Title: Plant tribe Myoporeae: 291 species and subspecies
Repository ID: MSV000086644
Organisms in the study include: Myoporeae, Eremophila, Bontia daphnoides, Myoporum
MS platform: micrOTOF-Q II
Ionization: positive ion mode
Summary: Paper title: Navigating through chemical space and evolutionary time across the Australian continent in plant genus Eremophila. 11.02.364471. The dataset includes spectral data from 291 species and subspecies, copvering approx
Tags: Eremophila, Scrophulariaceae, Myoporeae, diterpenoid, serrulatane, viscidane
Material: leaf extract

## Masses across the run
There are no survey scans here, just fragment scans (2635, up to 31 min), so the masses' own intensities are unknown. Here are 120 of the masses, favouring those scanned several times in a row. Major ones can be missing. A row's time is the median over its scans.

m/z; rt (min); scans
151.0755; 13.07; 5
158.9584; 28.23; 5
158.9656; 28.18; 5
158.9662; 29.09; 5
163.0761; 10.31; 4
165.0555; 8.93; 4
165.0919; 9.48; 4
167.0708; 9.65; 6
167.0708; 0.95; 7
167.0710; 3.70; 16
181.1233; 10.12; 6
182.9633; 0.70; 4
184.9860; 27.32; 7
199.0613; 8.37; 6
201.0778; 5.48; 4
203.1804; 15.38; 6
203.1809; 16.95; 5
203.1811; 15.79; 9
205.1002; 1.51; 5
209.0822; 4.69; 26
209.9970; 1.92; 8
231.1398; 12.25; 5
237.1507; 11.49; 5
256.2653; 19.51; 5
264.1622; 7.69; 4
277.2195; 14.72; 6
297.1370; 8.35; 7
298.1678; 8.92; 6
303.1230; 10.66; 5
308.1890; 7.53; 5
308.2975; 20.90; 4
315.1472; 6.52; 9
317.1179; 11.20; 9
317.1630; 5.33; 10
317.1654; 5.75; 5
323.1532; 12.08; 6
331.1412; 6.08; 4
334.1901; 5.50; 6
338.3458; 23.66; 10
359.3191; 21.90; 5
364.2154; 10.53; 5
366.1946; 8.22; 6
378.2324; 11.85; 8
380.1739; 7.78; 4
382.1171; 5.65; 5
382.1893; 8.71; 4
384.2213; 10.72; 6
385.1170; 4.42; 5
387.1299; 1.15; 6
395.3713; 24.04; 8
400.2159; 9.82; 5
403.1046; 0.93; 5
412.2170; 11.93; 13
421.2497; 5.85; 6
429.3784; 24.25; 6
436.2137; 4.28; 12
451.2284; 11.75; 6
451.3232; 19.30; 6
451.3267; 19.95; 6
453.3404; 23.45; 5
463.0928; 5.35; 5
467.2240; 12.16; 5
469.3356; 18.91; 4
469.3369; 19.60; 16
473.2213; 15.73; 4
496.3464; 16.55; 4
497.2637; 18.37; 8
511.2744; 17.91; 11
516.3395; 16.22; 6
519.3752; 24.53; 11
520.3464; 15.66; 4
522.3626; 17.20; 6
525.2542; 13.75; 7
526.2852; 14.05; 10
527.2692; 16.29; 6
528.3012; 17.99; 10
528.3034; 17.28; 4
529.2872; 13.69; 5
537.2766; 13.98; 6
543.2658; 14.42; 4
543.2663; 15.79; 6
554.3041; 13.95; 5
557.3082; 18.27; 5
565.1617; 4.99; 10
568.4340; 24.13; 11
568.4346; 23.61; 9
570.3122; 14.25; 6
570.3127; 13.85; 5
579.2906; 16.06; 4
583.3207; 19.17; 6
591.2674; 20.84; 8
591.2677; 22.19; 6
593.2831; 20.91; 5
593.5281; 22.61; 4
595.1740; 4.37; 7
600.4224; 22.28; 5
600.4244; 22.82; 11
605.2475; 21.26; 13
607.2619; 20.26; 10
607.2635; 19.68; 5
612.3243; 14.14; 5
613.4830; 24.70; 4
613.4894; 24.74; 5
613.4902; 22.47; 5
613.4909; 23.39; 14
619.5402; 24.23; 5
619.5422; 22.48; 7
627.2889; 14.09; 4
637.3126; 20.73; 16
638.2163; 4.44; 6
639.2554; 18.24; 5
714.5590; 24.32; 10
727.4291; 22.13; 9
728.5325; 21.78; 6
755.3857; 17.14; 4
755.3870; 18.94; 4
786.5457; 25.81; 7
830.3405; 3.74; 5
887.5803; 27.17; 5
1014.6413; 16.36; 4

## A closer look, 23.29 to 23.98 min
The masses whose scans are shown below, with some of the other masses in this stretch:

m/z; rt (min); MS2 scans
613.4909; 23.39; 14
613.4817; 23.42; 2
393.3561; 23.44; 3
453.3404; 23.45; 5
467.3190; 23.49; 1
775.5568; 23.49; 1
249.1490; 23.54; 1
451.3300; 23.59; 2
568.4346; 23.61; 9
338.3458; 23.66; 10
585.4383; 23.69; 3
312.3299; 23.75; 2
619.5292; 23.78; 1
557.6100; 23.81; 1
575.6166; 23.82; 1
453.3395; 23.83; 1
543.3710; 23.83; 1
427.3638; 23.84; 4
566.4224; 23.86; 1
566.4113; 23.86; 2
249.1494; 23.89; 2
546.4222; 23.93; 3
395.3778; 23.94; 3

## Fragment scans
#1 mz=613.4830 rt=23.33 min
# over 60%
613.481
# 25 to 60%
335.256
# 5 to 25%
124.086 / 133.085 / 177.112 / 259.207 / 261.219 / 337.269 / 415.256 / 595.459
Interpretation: C39H65O5+; most likely C39H64O5 as [M+H]+. No structure assigned. A better scan would help confirm this.
Peak formulas, by exact mass:
- 259.207: C18H27O+
- 261.219: C18H29O+
- 335.256: C21H35O3+
- 613.481: precursor

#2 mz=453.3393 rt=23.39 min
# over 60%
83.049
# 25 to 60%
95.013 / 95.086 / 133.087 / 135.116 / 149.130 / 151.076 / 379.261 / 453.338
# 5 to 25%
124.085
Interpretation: Ion formula probably C30H45O3+.
Peak formulas, by exact mass:
- 83.049: C5H7O+
- 95.013: C5H3O2+
- 95.086: C7H11+
- 135.116: C10H15+
- 151.076: C9H11O2+
- 379.261: C26H35O2+ loss of C4H10O
- 453.338: precursor

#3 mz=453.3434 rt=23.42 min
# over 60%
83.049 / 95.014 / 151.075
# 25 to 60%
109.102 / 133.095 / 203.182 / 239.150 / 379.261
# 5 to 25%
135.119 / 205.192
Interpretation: Ion formula probably C30H45O3+. A better scan would help confirm this.
Peak formulas, by exact mass:
- 83.049: C5H7O+
- 95.014: C5H3O2+
- 109.102: C8H13+
- 151.075: C9H11O2+
- 379.261: C26H35O2+ loss of C4H10O

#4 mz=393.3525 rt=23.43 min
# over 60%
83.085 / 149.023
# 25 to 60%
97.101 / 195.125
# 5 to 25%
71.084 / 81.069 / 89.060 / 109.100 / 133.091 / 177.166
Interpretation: Fragments with one fitting formula: 97.101 C7H13+, 89.060 C4H9O2+, 83.085 C6H11+, 71.084 C5H11+. Often a marker: 89.060 (polyethylene glycol unit); isomers are possible.

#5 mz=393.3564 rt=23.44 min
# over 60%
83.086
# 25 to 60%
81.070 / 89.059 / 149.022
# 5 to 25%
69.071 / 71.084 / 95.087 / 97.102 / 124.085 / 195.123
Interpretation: Fragments with one fitting formula: 97.102 C7H13+, 89.059 C4H9O2+, 83.086 C6H11+, 71.084 C5H11+, 69.071 C5H9+. Often a marker: 89.059 (polyethylene glycol unit); isomers are possible.

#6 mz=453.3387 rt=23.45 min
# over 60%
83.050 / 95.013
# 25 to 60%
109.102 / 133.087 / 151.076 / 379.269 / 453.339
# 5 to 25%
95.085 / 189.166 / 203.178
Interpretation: Ion formula probably C30H45O3+.
Peak formulas, by exact mass:
- 83.050: C5H7O+
- 95.013: C5H3O2+
- 95.085: C7H11+
- 109.102: C8H13+
- 151.076: C9H11O2+
- 203.178: C15H23+
- 453.339: precursor

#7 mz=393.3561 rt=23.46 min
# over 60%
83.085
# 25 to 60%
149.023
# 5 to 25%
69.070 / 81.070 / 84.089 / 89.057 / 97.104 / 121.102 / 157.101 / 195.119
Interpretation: Fragments with one fitting formula: 121.102 C9H13+, 83.085 C6H11+, 69.070 C5H9+.

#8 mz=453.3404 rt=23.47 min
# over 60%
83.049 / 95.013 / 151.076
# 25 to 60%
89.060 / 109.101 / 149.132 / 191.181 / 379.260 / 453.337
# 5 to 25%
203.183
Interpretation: Ion formula probably C30H45O3+. A better scan would help confirm this.
Peak formulas, by exact mass:
- 83.049: C5H7O+
- 95.013: C5H3O2+
- 109.101: C8H13+
- 149.132: C11H17+
- 151.076: C9H11O2+
- 379.260: C26H35O2+ loss of C4H10O
- 453.337: precursor

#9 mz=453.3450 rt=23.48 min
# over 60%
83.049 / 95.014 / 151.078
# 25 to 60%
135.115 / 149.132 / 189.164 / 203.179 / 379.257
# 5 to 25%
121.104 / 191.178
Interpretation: Fragments with one fitting formula: 149.132 C11H17+.

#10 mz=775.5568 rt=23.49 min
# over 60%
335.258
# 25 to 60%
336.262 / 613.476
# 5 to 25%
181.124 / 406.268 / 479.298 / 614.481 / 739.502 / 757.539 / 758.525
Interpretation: Losses from the precursor: NH3 to 758.525, H2O to 757.539.

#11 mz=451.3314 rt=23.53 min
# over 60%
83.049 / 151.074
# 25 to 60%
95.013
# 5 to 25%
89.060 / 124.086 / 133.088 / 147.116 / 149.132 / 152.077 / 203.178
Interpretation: Fragments with one fitting formula: 149.132 C11H17+, 95.013 C5H3O2+, 89.060 C4H9O2+. Often a marker: 89.060 (polyethylene glycol unit); isomers are possible.

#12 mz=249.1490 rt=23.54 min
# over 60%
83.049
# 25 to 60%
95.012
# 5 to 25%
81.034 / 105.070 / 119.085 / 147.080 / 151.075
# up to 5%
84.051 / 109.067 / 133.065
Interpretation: C15H21O3+; most likely C15H20O3 as [M+H]+. No structure assigned.
Peak formulas, by exact mass:
- 81.034: C5H5O+
- 83.049: C5H7O+
- 95.012: C5H3O2+
- 105.070: C8H9+
- 119.085: C9H11+
- 133.065: C9H9O+
- 147.080: C10H11O+
- 151.075: C9H11O2+ loss of C6H10O
Possible structures for C15H20O3 [M+H]+ (probability):
- Dehydrongaione, CC(C)=CC(=O)CC1(C)CCC(c2ccoc2)O1: 0.24
- 1-(furan-3-yl)-4,8-dimethylnon-7-ene-1,6-dione, CC(C)=CC(=O)CC(C)CCC(=O)c1ccoc1: 0.08
- CC(C)=CC(=O)C1C(C)CCC1(O)c1ccoc1: 0.07
- none of these: 0.61

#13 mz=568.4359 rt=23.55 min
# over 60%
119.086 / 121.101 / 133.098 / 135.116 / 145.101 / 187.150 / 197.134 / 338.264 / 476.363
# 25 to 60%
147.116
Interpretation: Fragments with one fitting formula: 145.101 C11H13+, 121.101 C9H13+, 119.086 C9H11+. Candidate ion formulas, none certain: C31H58N3O6+, score 0.28.

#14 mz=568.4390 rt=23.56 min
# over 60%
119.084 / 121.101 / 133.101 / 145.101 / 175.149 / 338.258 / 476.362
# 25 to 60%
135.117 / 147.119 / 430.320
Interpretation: Fragments with one fitting formula: 145.101 C11H13+, 135.117 C10H15+, 133.101 C10H13+, 121.101 C9H13+.

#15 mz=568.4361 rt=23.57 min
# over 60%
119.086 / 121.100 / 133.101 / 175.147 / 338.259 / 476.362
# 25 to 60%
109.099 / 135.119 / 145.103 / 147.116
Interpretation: Fragments with one fitting formula: 133.101 C10H13+, 119.086 C9H11+.

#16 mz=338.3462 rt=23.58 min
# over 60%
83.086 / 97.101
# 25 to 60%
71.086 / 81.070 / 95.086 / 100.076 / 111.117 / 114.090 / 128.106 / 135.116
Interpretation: A weak lead: FA 22:1 amide, C22H43NO, [M+H]+.
Peak formulas, by exact mass:
- 71.086: C5H11+
- 81.070: C6H9+
- 83.086: C6H11+
- 95.086: C7H11+
- 97.101: C7H13+
- 100.076: C5H10NO+
- 111.117: C8H15+
- 114.090: C6H12NO+
- 128.106: C7H14NO+
- 135.116: C10H15+

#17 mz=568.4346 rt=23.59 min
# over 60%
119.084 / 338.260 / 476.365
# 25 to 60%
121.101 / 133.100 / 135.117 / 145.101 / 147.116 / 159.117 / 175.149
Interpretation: Fragments with one fitting formula: 159.117 C12H15+, 145.101 C11H13+, 135.117 C10H15+, 121.101 C9H13+. Candidate ion formulas, none certain: C36H58NO4+, score 0.13.

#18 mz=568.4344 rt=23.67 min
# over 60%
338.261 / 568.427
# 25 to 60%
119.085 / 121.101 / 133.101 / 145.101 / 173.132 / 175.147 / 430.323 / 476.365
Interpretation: Fragments with one fitting formula: 145.101 C11H13+, 133.101 C10H13+, 121.101 C9H13+, 119.085 C9H11+. Candidate ion formulas, none certain: C31H58N3O6+, score 0.15.

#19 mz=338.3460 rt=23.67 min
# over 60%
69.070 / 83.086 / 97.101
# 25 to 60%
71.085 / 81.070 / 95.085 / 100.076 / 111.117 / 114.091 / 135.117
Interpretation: C22H44NO+; most likely C22H43NO as [M+H]+. No structure assigned. Likely class: Fatty Acyls.
Peak formulas, by exact mass:
- 69.070: C5H9+
- 71.085: C5H11+
- 81.070: C6H9+
- 83.086: C6H11+
- 95.085: C7H11+
- 97.101: C7H13+
- 100.076: C5H10NO+
- 111.117: C8H15+
- 114.091: C6H12NO+
- 135.117: C10H15+

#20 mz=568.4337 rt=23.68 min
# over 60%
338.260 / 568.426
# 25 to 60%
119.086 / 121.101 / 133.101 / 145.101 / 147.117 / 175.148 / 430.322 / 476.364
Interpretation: Fragments with one fitting formula: 147.117 C11H15+, 145.101 C11H13+, 121.101 C9H13+, 119.086 C9H11+.

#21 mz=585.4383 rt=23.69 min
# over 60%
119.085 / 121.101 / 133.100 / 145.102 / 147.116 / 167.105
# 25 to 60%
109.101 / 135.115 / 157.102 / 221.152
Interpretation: Ion formula probably C33H61O8+.
Peak formulas, by exact mass:
- 109.101: C8H13+
- 119.085: C9H11+
- 121.101: C9H13+
- 133.100: C10H13+
- 135.115: C10H15+
- 145.102: C11H13+
- 147.116: C11H15+
- 157.102: C12H13+
- 167.105: C10H15O2+
- 221.152: C14H21O2+

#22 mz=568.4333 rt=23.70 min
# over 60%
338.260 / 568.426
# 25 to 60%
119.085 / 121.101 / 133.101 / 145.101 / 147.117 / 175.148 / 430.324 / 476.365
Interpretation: Fragments with one fitting formula: 147.117 C11H15+, 145.101 C11H13+, 133.101 C10H13+, 121.101 C9H13+, 119.085 C9H11+.

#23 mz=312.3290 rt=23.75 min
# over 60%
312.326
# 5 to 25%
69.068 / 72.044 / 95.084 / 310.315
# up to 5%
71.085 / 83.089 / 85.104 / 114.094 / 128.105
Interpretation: Fragments with one fitting formula: 72.044 C3H6NO+, 71.085 C5H11+, 69.068 C5H9+.

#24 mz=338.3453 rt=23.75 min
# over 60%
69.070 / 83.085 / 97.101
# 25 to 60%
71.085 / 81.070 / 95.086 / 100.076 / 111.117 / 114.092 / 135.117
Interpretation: C22H44NO+; most likely C22H43NO as [M+H]+. No structure assigned. Likely class: Fatty Acyls.
Peak formulas, by exact mass:
- 69.070: C5H9+
- 71.085: C5H11+
- 81.070: C6H9+
- 83.085: C6H11+
- 95.086: C7H11+
- 97.101: C7H13+
- 100.076: C5H10NO+
- 111.117: C8H15+
- 114.092: C6H12NO+
- 135.117: C10H15+

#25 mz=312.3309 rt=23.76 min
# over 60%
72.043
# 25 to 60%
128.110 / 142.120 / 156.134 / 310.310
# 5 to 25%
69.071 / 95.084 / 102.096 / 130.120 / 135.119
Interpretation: Fragments with one fitting formula: 72.043 C3H6NO+, 69.071 C5H9+.

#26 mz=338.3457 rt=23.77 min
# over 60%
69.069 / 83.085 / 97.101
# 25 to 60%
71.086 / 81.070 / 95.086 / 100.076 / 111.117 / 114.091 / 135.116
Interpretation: C22H44NO+; most likely C22H43NO as [M+H]+. No structure assigned. Likely class: Fatty Acyls.
Peak formulas, by exact mass:
- 69.069: C5H9+
- 71.086: C5H11+
- 81.070: C6H9+
- 83.085: C6H11+
- 95.086: C7H11+
- 97.101: C7H13+
- 100.076: C5H10NO+
- 111.117: C8H15+
- 114.091: C6H12NO+
- 135.116: C10H15+

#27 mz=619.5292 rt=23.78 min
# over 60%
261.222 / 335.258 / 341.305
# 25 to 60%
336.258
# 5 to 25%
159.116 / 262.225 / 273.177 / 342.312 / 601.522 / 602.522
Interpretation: C39H71O5+; most likely C39H70O5 as [M+H]+. No structure assigned. Likely class: Glycerolipids.
Peak formulas, by exact mass:
- 159.116: C12H15+
- 261.222: C18H29O+
- 335.258: C21H35O3+
- 341.305: C21H41O3+
- 601.522: C39H69O4+ loss of H2O

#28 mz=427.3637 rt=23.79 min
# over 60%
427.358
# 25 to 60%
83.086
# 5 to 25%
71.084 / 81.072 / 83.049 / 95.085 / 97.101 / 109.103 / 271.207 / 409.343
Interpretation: Fragments with one fitting formula: 97.101 C7H13+, 83.086 C6H11+, 71.084 C5H11+.

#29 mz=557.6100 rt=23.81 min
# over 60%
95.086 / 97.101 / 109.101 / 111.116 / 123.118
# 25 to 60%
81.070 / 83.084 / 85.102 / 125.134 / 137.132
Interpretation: Ion formula probably C40H77+.
Peak formulas, by exact mass:
- 81.070: C6H9+
- 83.084: C6H11+
- 85.102: C6H13+
- 95.086: C7H11+
- 97.101: C7H13+
- 109.101: C8H13+
- 111.116: C8H15+
- 123.118: C9H15+
- 137.132: C10H17+

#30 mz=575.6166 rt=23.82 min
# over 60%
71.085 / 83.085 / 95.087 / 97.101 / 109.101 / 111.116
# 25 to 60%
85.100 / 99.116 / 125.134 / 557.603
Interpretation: Ion formula probably C40H79O+. Another ion of the same compound would help confirm this.
Peak formulas, by exact mass:
- 71.085: C5H11+
- 83.085: C6H11+
- 85.100: C6H13+
- 95.087: C7H11+
- 97.101: C7H13+
- 99.116: C7H15+
- 109.101: C8H13+
- 111.116: C8H15+
- 557.603: C40H77+ loss of H2O

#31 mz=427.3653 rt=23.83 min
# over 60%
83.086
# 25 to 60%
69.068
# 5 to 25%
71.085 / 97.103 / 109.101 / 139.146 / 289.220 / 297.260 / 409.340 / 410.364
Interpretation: Fragments with one fitting formula: 109.101 C8H13+, 83.086 C6H11+, 71.085 C5H11+. Candidate ion formulas, none certain: C23H47N4O3+, score 0.15.

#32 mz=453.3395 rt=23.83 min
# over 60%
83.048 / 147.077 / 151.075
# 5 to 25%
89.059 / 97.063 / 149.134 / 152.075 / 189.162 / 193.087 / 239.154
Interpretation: Fragments with one fitting formula: 89.059 C4H9O2+. Often a marker: 89.059 (polyethylene glycol unit); isomers are possible.

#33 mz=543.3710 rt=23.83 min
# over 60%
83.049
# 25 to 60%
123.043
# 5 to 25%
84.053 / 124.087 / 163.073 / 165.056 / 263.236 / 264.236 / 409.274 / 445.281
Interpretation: No confident match or formula.

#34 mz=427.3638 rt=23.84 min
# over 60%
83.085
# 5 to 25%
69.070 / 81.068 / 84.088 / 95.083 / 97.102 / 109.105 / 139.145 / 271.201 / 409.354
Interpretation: Fragments with one fitting formula: 97.102 C7H13+, 83.085 C6H11+, 69.070 C5H9+. Candidate ion formulas, none certain: C23H47N4O3+, score 0.47.

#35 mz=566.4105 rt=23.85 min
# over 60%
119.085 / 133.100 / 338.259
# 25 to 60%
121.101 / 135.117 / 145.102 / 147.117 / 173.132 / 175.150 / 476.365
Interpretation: Fragments with one fitting formula: 147.117 C11H15+, 135.117 C10H15+, 121.101 C9H13+, 119.085 C9H11+.

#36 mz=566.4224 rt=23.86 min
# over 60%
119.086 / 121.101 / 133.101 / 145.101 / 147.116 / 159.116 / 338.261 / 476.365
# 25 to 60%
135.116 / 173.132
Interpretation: Fragments with one fitting formula: 173.132 C13H17+, 121.101 C9H13+. Candidate ion formulas, none certain: C36H56NO4+, score 0.39.

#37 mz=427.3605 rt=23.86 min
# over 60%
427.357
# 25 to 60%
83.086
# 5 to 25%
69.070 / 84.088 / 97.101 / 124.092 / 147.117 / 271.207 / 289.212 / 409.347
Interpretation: Ion formula probably C29H47O2+.
Peak formulas, by exact mass:
- 69.070: C5H9+
- 83.086: C6H11+
- 97.101: C7H13+
- 147.117: C11H15+
- 271.207: C19H27O+
- 409.347: C29H45O+ loss of H2O
- 427.357: precursor

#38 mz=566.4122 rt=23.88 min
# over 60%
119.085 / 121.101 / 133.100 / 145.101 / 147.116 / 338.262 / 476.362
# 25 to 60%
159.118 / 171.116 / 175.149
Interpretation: Fragments with one fitting formula: 145.101 C11H13+, 121.101 C9H13+, 119.085 C9H11+.

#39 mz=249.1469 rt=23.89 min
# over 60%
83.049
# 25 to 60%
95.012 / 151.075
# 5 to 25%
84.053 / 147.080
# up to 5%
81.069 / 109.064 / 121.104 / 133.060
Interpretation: C15H21O3+; most likely C15H20O3 as [M+H]+. No structure assigned.
Peak formulas, by exact mass:
- 81.069: C6H9+
- 83.049: C5H7O+
- 95.012: C5H3O2+
- 147.080: C10H11O+
- 151.075: C9H11O2+ loss of C6H10O
Possible structures for C15H20O3 [M+H]+ (probability):
- Dehydrongaione, CC(C)=CC(=O)CC1(C)CCC(c2ccoc2)O1: 0.24
- 1-(furan-3-yl)-4,8-dimethylnon-7-ene-1,6-dione, CC(C)=CC(=O)CC(C)CCC(=O)c1ccoc1: 0.08
- CC(C)=CC(=O)C1C(C)CCC1(O)c1ccoc1: 0.07
- none of these: 0.61

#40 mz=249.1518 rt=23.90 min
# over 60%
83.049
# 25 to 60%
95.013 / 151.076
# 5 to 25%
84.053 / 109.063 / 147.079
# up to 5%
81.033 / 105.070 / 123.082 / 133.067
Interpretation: C15H21O3+; most likely C15H20O3 as [M+H]+. No structure assigned.
Peak formulas, by exact mass:
- 81.033: C5H5O+
- 83.049: C5H7O+
- 95.013: C5H3O2+
- 147.079: C10H11O+
- 151.076: C9H11O2+ loss of C6H10O
Possible structures for C15H20O3 [M+H]+ (probability):
- Dehydrongaione, CC(C)=CC(=O)CC1(C)CCC(c2ccoc2)O1: 0.15
- 1-(furan-3-yl)-4,8-dimethylnon-7-ene-1,6-dione, CC(C)=CC(=O)CC(C)CCC(=O)c1ccoc1: 0.15
- CC(C)=CC(=O)C1C(C)CCC1(O)c1ccoc1: 0.05
- none of these: 0.65

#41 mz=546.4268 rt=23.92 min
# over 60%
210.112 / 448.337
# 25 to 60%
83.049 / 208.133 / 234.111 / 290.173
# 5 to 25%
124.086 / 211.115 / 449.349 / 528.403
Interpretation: Candidate ion formulas, none certain: C32H56N3O4+, score 0.20.

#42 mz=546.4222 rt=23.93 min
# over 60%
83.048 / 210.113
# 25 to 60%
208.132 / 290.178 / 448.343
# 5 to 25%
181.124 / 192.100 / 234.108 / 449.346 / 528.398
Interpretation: Candidate ion formulas, none certain: C30H60NO5S+, score 0.31.

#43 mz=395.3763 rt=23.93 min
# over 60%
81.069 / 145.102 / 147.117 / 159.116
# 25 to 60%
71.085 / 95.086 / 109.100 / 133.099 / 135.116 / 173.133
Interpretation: Fragments with one fitting formula: 173.133 C13H17+, 95.086 C7H11+, 71.085 C5H11+. Candidate ion formulas, none certain: C23H47N4O+, score 0.09.

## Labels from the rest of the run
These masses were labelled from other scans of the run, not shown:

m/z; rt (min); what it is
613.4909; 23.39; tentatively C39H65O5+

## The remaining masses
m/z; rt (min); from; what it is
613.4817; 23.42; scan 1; probably C39H64O5 [M+H]+
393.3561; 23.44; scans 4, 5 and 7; no label
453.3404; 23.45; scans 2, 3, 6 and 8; tentatively C30H45O3+
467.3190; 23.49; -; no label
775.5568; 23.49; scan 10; no label
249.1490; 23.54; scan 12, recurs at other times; probably C15H20O3 [M+H]+ (perhaps background, or a peak's tail)
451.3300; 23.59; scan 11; no label
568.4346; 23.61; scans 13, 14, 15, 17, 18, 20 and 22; no label
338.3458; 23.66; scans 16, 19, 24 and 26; tentatively FA 22:1 amide, C22H43NO [M+H]+, usually a lab contaminant
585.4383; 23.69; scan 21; tentatively C33H61O8+
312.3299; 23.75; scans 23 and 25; no label
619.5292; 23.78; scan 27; probably C39H70O5 [M+H]+
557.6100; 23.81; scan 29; tentatively C40H77+
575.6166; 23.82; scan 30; tentatively C40H79O+
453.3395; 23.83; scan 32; no label
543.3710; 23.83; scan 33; no label
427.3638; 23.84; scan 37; tentatively C29H47O2+
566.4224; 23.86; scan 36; no label
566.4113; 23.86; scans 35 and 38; no label
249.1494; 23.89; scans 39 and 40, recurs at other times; probably C15H20O3 [M+H]+ (perhaps background, or a peak's tail)
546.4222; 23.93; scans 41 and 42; no label
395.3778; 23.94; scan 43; no label